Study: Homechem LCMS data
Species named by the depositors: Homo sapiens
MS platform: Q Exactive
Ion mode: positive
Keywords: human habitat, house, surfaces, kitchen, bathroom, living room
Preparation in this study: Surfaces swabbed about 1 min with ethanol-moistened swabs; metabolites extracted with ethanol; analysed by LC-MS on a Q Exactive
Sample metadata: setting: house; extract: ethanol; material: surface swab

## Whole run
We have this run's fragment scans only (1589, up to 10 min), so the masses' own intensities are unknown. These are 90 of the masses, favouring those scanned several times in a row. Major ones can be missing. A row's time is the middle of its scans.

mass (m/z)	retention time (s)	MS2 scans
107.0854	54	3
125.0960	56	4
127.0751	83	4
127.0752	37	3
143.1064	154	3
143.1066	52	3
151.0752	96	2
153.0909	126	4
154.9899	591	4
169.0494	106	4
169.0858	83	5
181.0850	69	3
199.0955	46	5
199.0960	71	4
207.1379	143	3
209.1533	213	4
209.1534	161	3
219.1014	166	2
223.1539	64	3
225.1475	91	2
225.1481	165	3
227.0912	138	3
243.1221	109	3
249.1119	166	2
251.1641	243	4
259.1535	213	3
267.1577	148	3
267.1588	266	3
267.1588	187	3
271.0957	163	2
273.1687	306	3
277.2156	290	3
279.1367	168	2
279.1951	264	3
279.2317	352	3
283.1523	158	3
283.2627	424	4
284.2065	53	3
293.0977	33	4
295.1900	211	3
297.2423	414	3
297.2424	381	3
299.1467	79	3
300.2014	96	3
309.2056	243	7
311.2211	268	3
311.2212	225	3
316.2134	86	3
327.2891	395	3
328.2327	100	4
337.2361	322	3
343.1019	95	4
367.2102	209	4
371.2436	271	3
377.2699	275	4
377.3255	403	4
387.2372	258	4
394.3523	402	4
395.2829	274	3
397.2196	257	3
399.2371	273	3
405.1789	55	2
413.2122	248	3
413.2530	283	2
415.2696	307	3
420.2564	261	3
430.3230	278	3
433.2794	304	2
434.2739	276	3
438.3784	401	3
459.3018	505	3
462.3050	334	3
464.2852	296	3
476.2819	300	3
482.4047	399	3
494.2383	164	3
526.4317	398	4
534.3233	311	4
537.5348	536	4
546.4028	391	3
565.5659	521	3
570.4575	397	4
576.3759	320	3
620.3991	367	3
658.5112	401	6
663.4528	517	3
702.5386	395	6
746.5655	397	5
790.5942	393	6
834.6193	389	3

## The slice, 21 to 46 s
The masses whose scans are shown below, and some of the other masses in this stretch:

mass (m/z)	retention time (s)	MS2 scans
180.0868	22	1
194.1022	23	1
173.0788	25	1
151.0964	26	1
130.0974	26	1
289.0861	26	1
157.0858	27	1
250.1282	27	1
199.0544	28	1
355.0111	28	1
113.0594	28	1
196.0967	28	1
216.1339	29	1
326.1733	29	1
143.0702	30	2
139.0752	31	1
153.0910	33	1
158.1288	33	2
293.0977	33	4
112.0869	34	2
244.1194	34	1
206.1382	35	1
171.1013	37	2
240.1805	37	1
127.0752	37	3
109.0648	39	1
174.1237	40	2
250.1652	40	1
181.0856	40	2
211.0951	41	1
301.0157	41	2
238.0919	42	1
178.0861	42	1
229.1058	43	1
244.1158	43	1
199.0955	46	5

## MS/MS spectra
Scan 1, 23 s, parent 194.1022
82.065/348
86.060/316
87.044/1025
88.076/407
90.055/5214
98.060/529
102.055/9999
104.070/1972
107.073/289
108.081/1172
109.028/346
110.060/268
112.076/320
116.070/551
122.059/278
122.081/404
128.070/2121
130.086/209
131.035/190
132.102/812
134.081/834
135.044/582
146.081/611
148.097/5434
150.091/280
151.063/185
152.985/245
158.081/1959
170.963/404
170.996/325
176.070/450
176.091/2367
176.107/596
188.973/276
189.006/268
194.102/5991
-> Ion C7H16NO5+, likely [M+H]+ of C7H15NO5; structure open. (p = 0.99). Class: Carboxylic acids and derivatives.
Assigned peaks:
  194.102 = C7H16NO5+ precursor
  176.091 = C7H14NO4+ (loss of H2O)
  158.081 = C7H12NO3+ (loss of 2 H2O)
  148.097 = C6H14NO3+ (loss of CH2O2)
  146.081 = C6H12NO3+ (loss of CH4O2)
  134.081 = C5H12NO3+ (loss of C2H4O2)
  132.102 = C6H14NO2+ (loss of CH2O3)
  128.070 = C6H10NO2+
  122.081 = C4H12NO3+ (loss of C3H4O2)
  116.070 = C5H10NO2+ (loss of C2H6O3)
  104.070 = C4H10NO2+ (loss of C3H6O3)
  102.055 = C4H8NO2+ (loss of C3H8O3)
  98.060 = C5H8NO+
  90.055 = C3H8NO2+
  88.076 = C4H10NO+
  87.044 = C4H7O2+

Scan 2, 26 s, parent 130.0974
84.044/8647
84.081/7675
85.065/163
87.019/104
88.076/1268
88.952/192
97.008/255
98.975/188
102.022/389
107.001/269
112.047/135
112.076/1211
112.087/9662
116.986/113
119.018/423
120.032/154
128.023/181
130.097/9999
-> Ion C5H12N3O+, likely [M+H]+ of C5H11N3O; structure open. (p = 0.77).
Assigned peaks:
  130.097 = C5H12N3O+ precursor
  112.087 = C5H10N3+ (loss of H2O)
  88.076 = C4H10NO+ (loss of CH2N2)
  84.044 = C4H6NO+ (loss of CH6N2)

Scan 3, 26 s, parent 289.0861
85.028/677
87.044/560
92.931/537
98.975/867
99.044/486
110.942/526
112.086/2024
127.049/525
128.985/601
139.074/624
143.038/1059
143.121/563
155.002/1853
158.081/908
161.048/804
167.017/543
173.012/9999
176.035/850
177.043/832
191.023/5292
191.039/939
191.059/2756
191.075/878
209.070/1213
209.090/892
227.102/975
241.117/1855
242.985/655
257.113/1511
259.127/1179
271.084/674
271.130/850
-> Small ions: 158.081 C7H12NO3+, 127.049 C5H7N2O2+, 87.044 C4H7O2+, 85.028 C4H5O2+.

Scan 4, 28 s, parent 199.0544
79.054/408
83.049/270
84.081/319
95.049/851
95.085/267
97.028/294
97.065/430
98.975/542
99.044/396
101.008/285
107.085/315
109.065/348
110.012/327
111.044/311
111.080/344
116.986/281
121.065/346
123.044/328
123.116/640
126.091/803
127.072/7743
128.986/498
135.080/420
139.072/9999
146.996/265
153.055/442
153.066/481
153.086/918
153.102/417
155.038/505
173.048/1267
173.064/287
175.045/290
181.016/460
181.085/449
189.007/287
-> Small ions: 95.049 C6H7O+.

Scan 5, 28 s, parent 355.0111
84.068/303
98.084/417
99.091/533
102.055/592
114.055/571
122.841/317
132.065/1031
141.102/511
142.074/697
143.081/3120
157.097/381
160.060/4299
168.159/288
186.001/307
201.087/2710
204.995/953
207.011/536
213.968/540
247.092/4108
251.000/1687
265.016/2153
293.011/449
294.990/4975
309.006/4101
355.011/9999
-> Precursor loses CH2O2 to 309.006, C2H4O2 to 294.990. Small ions: 143.081 C6H11N2O2+, 141.102 C7H13N2O+, 132.065 C5H10NO3+, 114.055 C5H8NO2+, 102.055 C4H8NO2+, 99.091 C5H11N2+.

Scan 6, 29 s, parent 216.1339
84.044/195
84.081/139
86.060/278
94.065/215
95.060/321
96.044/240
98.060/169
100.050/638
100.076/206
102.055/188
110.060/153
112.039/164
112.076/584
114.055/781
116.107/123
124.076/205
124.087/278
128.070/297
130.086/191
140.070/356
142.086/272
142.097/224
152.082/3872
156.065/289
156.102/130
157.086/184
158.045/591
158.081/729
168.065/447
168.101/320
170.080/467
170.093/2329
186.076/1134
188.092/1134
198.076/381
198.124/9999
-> Ion C9H18N3O3+, likely [M+H]+ of C9H17N3O3; structure open. (p = 0.77).
Assigned peaks:
  198.124 = C9H16N3O2+ (loss of H2O)
  170.093 = C7H12N3O2+ (loss of C2H6O)
  170.080 = C8H12NO3+ (loss of CH6N2)
  158.081 = C7H12NO3+ (loss of C2H6N2)
  152.082 = C7H10N3O+
  114.055 = C5H8NO2+
  112.076 = C6H10NO+
  100.050 = C3H6N3O+

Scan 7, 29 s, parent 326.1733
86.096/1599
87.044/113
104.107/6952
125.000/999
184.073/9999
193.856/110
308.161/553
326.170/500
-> Ion C13H29NO6P+, likely [M+H]+ of C13H28NO6P; structure open. (p = 0.76).
Assigned peaks:
  326.170 = C13H29NO6P+ precursor
  308.161 = C13H27NO5P+ (loss of H2O)
  184.073 = C5H15NO4P+
  125.000 = C2H6O4P+
  104.107 = C5H14NO+
  86.096 = C5H12N+

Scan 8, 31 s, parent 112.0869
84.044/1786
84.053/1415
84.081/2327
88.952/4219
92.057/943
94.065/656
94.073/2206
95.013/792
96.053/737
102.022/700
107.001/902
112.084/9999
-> Small ions: 84.081 C5H10N+. Commonly read as 84.081 (lysine or pipecolate immonium), though other structures fit.

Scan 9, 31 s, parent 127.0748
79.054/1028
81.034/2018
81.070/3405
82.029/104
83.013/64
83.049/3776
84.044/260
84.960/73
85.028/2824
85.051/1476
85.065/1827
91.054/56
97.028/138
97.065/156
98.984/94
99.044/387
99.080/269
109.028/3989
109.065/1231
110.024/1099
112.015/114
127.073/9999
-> Precursor loses C2H2O to 85.065, C3H6 to 85.028, CH2O2 to 81.070, C2H6O to 81.034. Small ions: 109.065 C7H9O+, 99.080 C6H11O+, 99.044 C5H7O2+, 85.065 C5H9O+, 85.028 C4H5O2+, 84.044 C4H6NO+, 83.049 C5H7O+, 81.070 C6H9+, 81.034 C5H5O+, 79.054 C6H7+.

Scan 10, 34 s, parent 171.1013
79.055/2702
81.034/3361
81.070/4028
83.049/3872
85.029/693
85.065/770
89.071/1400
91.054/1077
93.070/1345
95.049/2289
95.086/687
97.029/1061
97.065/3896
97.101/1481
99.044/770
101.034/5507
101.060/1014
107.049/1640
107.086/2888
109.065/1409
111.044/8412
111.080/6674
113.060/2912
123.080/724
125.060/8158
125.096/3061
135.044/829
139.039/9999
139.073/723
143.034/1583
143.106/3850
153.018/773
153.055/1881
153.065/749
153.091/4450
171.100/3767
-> Ion C9H15O3+, likely [M+H]+ of C9H14O3; structure open. (p = 0.85).
Assigned peaks:
  171.100 = C9H15O3+ precursor
  153.091 = C9H13O2+ (loss of H2O)
  143.106 = C8H15O2+ (loss of CO)
  125.060 = C7H9O2+ (loss of C2H6O)
  113.060 = C6H9O2+ (loss of C3H6O)
  111.080 = C7H11O+ (loss of C2H4O2)
  111.044 = C6H7O2+ (loss of C3H8O)
  109.065 = C7H9O+ (loss of C2H6O2)
  107.086 = C8H11+ (loss of CH2O2 + H2O)
  107.049 = C7H7O+
  101.060 = C5H9O2+ (loss of C4H6O)
  99.044 = C5H7O2+ (loss of C4H8O)
  97.101 = C7H13+ (loss of C2H2O3)
  97.065 = C6H9O+ (loss of C3H6O2)
  97.029 = C5H5O2+ (loss of C4H10O)
  95.086 = C7H11+ (loss of C2H4O3)
  95.049 = C6H7O+ (loss of C3H8O2)
  93.070 = C7H9+ (loss of C2H6O3)
  91.054 = C7H7+
  85.065 = C5H9O+ (loss of C4H6O2)
  85.029 = C4H5O2+ (loss of C5H10O)
  83.049 = C5H7O+ (loss of C4H8O2)
  81.070 = C6H9+ (loss of C3H6O3)
  81.034 = C5H5O+ (loss of C4H10O2)
  79.055 = C6H7+ (loss of C3H8O3)
Ranked candidates for C9H14O3 [M+H]+:
  4-hydroxybut-2-enyl 2-methylbut-2-enoate, CC=C(C)C(=O)OCC=CCO (15%)
  4-hydroxybut-2-enyl 3-methylbut-2-enoate, CC(C)=CC(=O)OCC=CCO (6%)
  something else (79%)

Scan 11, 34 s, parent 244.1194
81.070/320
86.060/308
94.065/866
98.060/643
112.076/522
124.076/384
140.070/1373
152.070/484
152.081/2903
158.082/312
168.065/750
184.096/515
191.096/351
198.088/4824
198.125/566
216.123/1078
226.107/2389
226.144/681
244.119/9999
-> Ion formula probably C11H18NO5+. (p = 0.82).
Assigned peaks:
  244.119 = C11H18NO5+ precursor
  226.107 = C11H16NO4+ (loss of H2O)
  216.123 = C10H18NO4+ (loss of CO)
  198.088 = C10H14O4+•
  184.096 = C9H14NO3+ (loss of C2H4O2)
  168.065 = C8H10NO3+ (loss of C3H8O2)
  158.082 = C7H12NO3+ (loss of C4H6O2)
  152.070 = C8H10NO2+ (loss of C3H8O3)
  140.070 = C7H10NO2+
  124.076 = C7H10NO+
  112.076 = C6H10NO+
  98.060 = C5H8NO+
  94.065 = C6H8N+
  86.060 = C4H8NO+
  81.070 = C6H9+

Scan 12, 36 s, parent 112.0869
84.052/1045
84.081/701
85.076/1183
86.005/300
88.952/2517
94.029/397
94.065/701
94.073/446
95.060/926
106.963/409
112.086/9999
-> Ion C5H10N3+, likely [M+H]+ of C5H9N3; structure open.

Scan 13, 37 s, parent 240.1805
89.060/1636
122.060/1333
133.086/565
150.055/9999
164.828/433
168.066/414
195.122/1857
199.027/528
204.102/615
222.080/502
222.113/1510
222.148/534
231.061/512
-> The ion is C10H26NO5+. A better scan would help confirm this.

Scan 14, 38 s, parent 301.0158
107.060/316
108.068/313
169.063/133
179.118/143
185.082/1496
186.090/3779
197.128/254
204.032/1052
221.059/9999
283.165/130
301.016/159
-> Precursor loses SO3 to 221.059. Candidate ion formulas, none certain: C10H10ClN4O3S+, score 0.09.

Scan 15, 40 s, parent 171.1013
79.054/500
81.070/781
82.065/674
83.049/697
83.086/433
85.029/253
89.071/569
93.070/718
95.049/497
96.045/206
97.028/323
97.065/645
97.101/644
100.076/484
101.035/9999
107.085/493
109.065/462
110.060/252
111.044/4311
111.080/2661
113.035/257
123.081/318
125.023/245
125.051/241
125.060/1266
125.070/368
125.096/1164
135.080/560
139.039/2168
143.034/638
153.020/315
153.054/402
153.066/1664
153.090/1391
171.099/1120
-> Ion C9H15O3+, likely [M+H]+ of C9H14O3; structure open.

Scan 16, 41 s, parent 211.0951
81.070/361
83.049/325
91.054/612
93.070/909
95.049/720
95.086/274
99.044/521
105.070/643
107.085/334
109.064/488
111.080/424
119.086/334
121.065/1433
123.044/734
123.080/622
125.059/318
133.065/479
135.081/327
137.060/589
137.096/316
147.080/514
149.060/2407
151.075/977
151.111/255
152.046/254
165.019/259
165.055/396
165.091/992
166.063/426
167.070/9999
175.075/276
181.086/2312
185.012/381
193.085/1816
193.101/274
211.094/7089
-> Precursor loses H2O to 193.085, CH2O to 181.086. Small ions: 151.075 C9H11O2+, 123.044 C7H7O2+, 121.065 C8H9O+, 105.070 C8H9+, 99.044 C5H7O2+, 95.049 C6H7O+, 93.070 C7H9+, 91.054 C7H7+. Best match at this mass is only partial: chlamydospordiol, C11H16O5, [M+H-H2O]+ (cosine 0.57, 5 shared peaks). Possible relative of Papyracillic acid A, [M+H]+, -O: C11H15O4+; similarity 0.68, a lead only.

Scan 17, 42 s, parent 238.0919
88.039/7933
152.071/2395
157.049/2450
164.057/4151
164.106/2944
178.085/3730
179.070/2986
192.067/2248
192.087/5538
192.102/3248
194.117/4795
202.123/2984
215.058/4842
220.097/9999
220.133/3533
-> Precursor loses CH2O2 to 192.087. Small ions: 152.071 C8H10NO2+, 88.039 C3H6NO2+.

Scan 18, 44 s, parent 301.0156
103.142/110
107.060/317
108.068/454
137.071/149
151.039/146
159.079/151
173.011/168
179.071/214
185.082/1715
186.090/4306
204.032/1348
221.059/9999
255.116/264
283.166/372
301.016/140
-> Precursor loses SO3 to 221.059. Candidate ion formulas, none certain: C10H10ClN4O3S+, score 0.34.

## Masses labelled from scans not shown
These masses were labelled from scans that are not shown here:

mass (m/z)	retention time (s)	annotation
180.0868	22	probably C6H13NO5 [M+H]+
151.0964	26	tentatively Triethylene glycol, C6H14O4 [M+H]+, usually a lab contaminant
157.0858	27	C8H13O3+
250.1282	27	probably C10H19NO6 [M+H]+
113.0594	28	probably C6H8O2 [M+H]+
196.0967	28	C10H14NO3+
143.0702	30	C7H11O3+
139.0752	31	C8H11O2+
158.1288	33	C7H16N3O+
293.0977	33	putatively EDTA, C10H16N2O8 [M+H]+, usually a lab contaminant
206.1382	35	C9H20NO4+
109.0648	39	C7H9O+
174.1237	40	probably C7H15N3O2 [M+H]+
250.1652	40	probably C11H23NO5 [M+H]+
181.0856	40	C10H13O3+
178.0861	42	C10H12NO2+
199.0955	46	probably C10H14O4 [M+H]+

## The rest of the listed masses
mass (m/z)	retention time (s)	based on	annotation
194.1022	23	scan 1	probably C7H15NO5 [M+H]+
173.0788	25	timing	probably [M+Na]+ of the molecule that gives 151.0964 (tentatively Triethylene glycol), usually a lab contaminant
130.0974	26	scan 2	probably C5H11N3O [M+H]+
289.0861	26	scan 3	unknown
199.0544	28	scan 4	unknown
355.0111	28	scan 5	unknown
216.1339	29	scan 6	probably C9H17N3O3 [M+H]+
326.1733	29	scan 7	probably C13H28NO6P [M+H]+
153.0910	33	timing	probably [M+H-H2O]+ of the molecule that gives 171.1013 (C9H14O3)
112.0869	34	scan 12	probably C5H9N3 [M+H]+
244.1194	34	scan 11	tentatively C11H18NO5+
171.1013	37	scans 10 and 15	probably C9H14O3 [M+H]+
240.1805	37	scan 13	probably C10H26NO5+
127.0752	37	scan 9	unknown
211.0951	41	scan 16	unknown
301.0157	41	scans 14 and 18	unknown
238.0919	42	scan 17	unknown
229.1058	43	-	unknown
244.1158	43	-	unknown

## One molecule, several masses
- At 26 s, 2 masses probably come from one molecule, tentatively Triethylene glycol (C6H14O4), usually a lab contaminant: 151.0964 [M+H]+ and 173.0788 [M+Na]+.
- At 37 s, 2 masses probably come from one molecule, C9H14O3: 171.1013 [M+H]+ and 153.0910 [M+H-H2O]+.